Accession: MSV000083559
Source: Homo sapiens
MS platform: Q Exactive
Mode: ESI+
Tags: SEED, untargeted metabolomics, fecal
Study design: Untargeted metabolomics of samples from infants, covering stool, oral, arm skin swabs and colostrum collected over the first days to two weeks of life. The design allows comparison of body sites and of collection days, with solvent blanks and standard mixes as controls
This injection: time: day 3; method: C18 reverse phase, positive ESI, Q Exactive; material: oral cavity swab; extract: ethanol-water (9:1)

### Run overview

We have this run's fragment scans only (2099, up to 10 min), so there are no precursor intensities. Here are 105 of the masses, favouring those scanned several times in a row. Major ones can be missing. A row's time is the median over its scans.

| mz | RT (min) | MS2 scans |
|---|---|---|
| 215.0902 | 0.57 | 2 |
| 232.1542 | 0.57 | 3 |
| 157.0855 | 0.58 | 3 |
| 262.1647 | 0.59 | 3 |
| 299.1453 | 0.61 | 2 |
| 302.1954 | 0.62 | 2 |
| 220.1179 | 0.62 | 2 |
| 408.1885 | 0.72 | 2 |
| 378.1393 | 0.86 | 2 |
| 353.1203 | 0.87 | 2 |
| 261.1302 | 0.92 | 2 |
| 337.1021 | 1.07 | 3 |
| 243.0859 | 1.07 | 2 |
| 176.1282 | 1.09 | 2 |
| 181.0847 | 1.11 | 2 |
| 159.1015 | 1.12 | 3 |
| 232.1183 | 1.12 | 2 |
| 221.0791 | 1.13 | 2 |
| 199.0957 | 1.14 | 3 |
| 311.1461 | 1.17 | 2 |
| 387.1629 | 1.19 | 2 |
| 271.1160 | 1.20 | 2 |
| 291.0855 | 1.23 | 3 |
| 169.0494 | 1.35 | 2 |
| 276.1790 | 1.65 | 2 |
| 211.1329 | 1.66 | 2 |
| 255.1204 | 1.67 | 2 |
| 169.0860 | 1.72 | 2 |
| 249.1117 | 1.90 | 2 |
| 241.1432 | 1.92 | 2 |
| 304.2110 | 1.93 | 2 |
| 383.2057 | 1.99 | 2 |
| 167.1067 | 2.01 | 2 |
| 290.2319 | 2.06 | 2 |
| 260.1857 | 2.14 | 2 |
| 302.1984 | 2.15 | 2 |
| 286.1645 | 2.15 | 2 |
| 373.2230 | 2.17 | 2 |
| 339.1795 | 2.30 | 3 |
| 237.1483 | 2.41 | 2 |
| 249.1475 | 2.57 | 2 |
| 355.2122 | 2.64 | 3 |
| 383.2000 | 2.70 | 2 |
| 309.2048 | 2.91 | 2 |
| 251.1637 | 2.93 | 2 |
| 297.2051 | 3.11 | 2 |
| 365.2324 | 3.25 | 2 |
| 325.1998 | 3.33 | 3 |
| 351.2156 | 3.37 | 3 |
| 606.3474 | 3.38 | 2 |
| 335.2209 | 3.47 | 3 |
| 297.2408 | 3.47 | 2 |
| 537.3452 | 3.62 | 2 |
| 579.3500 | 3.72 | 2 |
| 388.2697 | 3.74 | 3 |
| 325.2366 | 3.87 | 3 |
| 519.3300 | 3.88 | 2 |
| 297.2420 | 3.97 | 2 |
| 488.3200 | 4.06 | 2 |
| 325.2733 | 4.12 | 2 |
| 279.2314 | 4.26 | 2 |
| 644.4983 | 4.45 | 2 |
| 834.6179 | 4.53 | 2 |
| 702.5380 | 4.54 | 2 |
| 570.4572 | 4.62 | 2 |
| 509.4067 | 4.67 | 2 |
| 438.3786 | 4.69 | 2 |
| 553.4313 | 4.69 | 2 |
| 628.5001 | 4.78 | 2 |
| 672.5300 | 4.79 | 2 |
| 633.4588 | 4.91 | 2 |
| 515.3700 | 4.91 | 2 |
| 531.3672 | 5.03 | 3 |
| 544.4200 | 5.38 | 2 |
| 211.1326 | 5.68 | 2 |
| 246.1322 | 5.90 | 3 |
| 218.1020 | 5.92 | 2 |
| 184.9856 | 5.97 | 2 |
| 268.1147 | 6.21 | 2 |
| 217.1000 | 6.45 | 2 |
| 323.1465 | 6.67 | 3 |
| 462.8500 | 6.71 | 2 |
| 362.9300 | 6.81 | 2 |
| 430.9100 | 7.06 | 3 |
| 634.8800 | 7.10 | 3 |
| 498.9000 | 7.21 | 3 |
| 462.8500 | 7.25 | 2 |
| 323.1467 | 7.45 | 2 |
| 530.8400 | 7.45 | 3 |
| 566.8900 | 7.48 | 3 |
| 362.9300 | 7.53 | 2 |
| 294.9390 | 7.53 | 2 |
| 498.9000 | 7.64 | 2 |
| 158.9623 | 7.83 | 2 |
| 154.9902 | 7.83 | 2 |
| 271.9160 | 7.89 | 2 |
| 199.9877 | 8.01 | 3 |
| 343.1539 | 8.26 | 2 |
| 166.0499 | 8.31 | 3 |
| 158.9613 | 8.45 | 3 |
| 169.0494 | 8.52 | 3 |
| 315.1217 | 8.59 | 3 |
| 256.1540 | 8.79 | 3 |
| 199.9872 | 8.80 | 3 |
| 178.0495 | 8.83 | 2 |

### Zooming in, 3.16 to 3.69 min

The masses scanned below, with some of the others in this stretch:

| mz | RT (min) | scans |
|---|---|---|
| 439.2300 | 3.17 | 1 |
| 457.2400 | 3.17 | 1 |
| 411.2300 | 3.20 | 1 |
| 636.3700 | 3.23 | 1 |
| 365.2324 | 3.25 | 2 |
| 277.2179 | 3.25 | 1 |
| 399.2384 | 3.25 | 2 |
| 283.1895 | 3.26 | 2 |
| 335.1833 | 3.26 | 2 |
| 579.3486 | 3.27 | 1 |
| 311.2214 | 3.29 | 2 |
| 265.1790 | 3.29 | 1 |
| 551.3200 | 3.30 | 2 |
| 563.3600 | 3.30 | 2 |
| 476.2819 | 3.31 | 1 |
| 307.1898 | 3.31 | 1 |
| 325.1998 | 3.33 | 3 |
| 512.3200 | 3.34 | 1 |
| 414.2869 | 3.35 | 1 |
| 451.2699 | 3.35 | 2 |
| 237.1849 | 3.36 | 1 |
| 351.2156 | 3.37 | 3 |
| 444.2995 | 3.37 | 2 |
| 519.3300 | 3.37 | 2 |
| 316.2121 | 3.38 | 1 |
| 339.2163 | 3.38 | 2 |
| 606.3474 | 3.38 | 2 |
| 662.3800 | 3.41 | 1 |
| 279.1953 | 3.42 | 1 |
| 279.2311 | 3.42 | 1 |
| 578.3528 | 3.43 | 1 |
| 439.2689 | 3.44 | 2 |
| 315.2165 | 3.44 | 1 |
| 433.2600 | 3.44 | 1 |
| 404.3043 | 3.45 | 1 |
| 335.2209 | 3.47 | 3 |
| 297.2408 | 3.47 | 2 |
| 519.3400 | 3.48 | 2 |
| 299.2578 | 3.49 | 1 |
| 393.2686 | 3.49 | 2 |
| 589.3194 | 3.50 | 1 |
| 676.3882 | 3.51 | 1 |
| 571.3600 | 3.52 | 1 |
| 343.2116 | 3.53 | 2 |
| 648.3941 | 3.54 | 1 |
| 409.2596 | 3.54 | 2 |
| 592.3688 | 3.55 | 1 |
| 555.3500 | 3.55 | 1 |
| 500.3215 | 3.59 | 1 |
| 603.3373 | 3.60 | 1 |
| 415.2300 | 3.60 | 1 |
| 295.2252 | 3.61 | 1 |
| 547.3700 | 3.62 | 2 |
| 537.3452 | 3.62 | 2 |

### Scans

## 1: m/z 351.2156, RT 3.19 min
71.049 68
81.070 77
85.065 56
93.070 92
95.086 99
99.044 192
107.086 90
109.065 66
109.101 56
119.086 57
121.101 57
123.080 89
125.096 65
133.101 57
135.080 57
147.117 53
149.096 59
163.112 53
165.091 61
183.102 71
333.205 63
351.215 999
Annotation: Fragment formulas: 183.102 C10H15O3+, 107.086 C8H11+, 99.044 C5H7O2+, 95.086 C7H11+, 93.070 C7H9+, 81.070 C6H9+. Composition C20H31O5+; not identified further. (p = 0.95)

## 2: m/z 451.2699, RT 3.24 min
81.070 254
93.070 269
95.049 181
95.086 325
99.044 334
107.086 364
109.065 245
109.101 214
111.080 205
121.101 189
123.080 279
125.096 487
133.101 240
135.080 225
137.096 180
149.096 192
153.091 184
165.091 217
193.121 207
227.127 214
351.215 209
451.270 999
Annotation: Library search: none. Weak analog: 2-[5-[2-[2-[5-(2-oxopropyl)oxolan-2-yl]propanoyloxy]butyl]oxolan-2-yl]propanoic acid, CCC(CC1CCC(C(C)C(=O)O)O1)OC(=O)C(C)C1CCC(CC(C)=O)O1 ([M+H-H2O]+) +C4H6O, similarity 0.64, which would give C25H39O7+. Ranked ion formulas (unconfirmed): C25H39O7+ 0.29. Fragments with one fitting formula: 109.101 C8H13+, 107.086 C8H11+, 95.086 C7H11+, 93.070 C7H9+, 81.070 C6H9+.

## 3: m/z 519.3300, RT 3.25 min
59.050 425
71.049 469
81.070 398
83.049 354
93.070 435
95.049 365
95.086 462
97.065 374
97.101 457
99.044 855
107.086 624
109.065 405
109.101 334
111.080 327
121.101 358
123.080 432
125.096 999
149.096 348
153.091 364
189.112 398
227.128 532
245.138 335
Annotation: Ion C30H47O7+, likely [M+H]+ of C30H46O7; structure open. (p = 0.73).
Chance of each structure for C30H46O7 [M+H]+:
- Cucurbitacin F, CC(C)(O)C=CC(=O)C(C)(O)C1C(O)CC2(C)C3CC=C4C(CC(O)C(O)C4(C)C)C3(C)C(=O)CC12C (0.15)
- not listed (0.85)

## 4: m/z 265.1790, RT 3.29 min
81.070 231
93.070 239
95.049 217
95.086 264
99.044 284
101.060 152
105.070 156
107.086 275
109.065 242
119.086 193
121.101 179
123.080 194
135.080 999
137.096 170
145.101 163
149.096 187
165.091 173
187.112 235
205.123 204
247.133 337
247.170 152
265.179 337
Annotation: Peaks explained: 107.086 C8H11+, 99.044 C5H7O2+, 95.086 C7H11+. Composition C16H25O3+; not identified further. (p = 1.00)

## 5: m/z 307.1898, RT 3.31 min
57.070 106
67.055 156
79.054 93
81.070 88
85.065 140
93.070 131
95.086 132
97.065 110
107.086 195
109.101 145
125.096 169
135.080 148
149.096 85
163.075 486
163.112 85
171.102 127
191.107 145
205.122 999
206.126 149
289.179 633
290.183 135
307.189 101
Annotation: Assigned ions: 289.179 C18H25O3+, 205.122 C13H17O2+. Composition C18H27O4+; not identified further. (p = 1.00)

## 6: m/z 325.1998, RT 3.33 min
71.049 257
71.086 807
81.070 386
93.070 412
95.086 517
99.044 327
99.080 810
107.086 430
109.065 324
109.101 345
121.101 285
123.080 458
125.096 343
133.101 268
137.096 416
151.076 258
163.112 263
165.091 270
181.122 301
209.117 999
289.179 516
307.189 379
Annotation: Composition C18H29O5+; not identified further. (p = 0.96)

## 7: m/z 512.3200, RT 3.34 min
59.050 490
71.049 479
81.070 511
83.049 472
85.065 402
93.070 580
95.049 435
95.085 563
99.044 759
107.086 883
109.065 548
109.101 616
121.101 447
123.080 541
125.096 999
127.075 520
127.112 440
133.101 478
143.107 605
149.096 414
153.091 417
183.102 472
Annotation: Ion C27H46NO8+, likely [M+NH4]+ of C27H42O8; structure open. A better scan would help confirm this. (p = 0.85)

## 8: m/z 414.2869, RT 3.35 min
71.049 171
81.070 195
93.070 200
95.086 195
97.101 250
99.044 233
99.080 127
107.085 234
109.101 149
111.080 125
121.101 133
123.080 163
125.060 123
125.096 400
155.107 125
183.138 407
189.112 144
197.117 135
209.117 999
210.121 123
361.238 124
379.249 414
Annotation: Ion C22H40NO6+, likely [M+NH4]+ of C22H36O6; structure open. (p = 0.97)

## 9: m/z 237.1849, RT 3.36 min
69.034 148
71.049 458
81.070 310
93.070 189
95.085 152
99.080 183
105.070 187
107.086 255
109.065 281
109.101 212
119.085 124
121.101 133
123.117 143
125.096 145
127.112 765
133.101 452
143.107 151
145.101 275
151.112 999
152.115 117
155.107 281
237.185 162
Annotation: Composition C15H25O2+; not identified further. (p = 1.00)

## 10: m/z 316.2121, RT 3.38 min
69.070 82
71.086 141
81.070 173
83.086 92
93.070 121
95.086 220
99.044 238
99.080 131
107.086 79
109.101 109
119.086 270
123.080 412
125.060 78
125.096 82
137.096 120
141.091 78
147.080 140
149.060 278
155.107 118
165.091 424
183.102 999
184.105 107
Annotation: Ion C16H30NO5+, likely [M+NH4]+ of C16H26O5; structure open. (p = 0.97)

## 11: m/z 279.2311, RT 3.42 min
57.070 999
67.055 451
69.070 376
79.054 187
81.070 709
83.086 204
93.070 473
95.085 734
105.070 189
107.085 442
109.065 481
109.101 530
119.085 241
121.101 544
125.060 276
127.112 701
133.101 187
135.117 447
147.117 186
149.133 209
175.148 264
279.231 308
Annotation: Fragments: 95.085 C7H11+, 57.070 C4H9+. Composition C18H31O2+; not identified further. (p = 1.00)

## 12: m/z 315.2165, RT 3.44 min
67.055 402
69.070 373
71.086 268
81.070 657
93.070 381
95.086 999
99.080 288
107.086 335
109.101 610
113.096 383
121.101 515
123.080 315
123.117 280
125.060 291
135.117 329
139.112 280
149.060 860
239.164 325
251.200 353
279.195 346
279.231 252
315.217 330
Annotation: Assigned ions: 149.060 C9H9O2+, 113.096 C7H13O+, 109.101 C8H13+, 95.086 C7H11+, 81.070 C6H9+, 67.055 C5H7+. Ion C17H31O5+, likely [M+H]+ of C17H30O5; structure open. (p = 0.82)

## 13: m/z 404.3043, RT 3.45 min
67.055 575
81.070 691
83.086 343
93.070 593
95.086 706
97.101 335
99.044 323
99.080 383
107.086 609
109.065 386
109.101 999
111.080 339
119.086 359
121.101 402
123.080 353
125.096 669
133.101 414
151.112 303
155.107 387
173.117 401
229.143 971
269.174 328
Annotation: Assigned ions: 229.143 C12H21O4+, 109.101 C8H13+, 107.086 C8H11+, 95.086 C7H11+, 93.070 C7H9+, 81.070 C6H9+. Ion C21H42NO6+, likely [M+NH4]+ of C21H38O6; structure open. (p = 0.94)

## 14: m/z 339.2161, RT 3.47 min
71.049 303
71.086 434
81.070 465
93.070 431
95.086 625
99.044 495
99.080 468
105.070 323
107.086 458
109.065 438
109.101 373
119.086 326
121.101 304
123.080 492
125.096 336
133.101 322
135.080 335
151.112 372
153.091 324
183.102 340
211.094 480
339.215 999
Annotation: Ion C19H31O5+, likely [M+H]+ of C19H30O5; structure open. (p = 0.72)

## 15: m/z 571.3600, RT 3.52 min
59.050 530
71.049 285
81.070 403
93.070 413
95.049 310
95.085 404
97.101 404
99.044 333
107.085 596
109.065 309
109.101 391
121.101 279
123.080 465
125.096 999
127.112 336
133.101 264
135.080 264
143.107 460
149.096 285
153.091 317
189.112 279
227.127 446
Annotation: Tentative composition C34H51O7+. (p = 0.87).
Chance of each structure for C34H50O7 [M+H]+:
- carbenoxolone, CC1(C(=O)O)CCC2(C)CCC3(C)C(=CC(=O)C4C5(C)CCC(OC(=O)CCC(=O)O)C(C)(C)C5CCC43C)C2C1 (0.34)
- not listed (0.66)

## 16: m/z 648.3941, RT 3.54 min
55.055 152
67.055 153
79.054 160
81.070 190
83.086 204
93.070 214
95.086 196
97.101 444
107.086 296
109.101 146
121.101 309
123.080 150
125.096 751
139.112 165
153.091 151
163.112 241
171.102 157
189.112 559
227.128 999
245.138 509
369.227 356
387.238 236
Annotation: Ion C32H58NO12+, likely [M+NH4]+ of C32H54O12; structure open. (p = 0.94)

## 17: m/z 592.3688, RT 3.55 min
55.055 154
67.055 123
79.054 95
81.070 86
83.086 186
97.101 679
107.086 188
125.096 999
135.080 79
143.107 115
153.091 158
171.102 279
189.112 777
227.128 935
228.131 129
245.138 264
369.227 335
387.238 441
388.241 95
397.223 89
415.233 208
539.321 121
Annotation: Fragments: 227.128 C12H19O4+, 189.112 C9H17O4+. Ion C29H54NO11+, likely [M+NH4]+ of C29H50O11; structure open. (p = 1.00)

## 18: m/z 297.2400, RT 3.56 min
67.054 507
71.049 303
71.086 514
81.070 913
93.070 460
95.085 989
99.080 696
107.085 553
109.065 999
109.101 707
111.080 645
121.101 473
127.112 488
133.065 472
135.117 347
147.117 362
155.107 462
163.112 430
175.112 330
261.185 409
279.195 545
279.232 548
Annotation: Peaks explained: 109.101 C8H13+, 109.065 C7H9O+, 95.085 C7H11+, 81.070 C6H9+. Tentative composition C18H33O3+. (p = 0.87)

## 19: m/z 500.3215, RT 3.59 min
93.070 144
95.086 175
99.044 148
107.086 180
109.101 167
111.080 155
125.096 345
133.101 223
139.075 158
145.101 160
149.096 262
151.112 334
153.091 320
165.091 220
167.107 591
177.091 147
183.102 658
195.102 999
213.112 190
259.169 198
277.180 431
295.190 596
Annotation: Ion C26H46NO8+, likely [M+NH4]+ of C26H42O8; structure open. (p = 0.95)

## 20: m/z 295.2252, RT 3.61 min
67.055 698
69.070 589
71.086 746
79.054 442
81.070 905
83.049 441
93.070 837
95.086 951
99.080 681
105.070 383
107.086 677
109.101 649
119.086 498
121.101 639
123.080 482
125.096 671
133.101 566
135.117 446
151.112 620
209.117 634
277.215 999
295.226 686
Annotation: Assigned product ions: 277.215 C18H29O2+, 95.086 C7H11+, 93.070 C7H9+, 81.070 C6H9+, 71.086 C5H11+, 67.055 C5H7+. Composition C18H31O3+; not identified further. (p = 1.00)

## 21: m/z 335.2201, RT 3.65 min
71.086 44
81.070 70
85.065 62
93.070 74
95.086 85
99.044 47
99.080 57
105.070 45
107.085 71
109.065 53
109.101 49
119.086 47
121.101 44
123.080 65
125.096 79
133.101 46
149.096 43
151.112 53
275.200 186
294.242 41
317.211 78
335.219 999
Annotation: Composition C18H32NaO4+; not identified further. Another ion of the same compound would help confirm this. (p = 0.98)

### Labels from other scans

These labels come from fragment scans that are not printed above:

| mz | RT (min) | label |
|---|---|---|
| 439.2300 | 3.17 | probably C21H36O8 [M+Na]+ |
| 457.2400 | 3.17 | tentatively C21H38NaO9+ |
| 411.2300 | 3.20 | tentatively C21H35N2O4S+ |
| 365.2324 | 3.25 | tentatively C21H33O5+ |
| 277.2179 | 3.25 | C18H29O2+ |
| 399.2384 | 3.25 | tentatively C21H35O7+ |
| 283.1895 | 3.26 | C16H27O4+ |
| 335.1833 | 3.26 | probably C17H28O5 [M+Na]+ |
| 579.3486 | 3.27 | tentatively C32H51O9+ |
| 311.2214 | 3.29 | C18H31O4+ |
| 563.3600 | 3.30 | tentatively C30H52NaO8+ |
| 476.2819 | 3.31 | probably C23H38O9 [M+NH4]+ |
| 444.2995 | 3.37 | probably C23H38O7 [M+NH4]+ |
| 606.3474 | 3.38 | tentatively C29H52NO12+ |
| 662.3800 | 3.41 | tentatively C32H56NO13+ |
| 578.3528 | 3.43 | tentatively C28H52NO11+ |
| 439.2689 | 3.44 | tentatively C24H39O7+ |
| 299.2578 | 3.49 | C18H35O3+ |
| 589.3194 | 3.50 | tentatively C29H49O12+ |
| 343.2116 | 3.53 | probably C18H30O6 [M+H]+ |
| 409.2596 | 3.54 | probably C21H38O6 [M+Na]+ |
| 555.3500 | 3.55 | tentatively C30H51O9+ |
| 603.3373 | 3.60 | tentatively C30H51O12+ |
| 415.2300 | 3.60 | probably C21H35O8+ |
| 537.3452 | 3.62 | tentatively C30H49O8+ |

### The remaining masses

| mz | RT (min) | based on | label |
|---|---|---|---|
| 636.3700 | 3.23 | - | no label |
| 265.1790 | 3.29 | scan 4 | C16H25O3+ |
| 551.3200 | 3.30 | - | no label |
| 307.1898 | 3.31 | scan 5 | C18H27O4+ |
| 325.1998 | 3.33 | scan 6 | C18H29O5+ |
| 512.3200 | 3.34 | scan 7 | probably C27H42O8 [M+NH4]+ |
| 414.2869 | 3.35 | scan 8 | probably C22H36O6 [M+NH4]+ |
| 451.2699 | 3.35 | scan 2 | no label |
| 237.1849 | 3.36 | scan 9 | C15H25O2+ |
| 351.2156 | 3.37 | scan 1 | C20H31O5+ |
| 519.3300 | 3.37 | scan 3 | probably C30H46O7 [M+H]+ |
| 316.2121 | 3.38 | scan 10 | probably C16H26O5 [M+NH4]+ |
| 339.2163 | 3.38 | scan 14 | probably C19H30O5 [M+H]+ |
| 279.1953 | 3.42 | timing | probably [M+H-2H2O]+ of the molecule that gives 315.2165 (C17H30O5) |
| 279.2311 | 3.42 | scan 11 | C18H31O2+ |
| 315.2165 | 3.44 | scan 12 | probably C17H30O5 [M+H]+ |
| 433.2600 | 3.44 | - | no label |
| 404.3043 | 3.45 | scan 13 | probably C21H38O6 [M+NH4]+ |
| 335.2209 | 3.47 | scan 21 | probably C18H32NaO4+ |
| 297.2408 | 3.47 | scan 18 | tentatively C18H33O3+ |
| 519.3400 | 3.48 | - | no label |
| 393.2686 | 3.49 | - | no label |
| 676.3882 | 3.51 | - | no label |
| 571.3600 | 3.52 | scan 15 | tentatively C34H51O7+ |
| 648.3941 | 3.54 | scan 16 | probably C32H54O12 [M+NH4]+ |
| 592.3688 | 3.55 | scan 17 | probably C29H50O11 [M+NH4]+ |
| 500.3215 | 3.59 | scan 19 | probably C26H42O8 [M+NH4]+ |
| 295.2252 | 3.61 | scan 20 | C18H31O3+ |
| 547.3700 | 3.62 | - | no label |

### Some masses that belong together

- At 3.44 min, 2 masses probably come from one molecule, C17H30O5: 315.2165 [M+H]+ and 279.1953 [M+H-2H2O]+.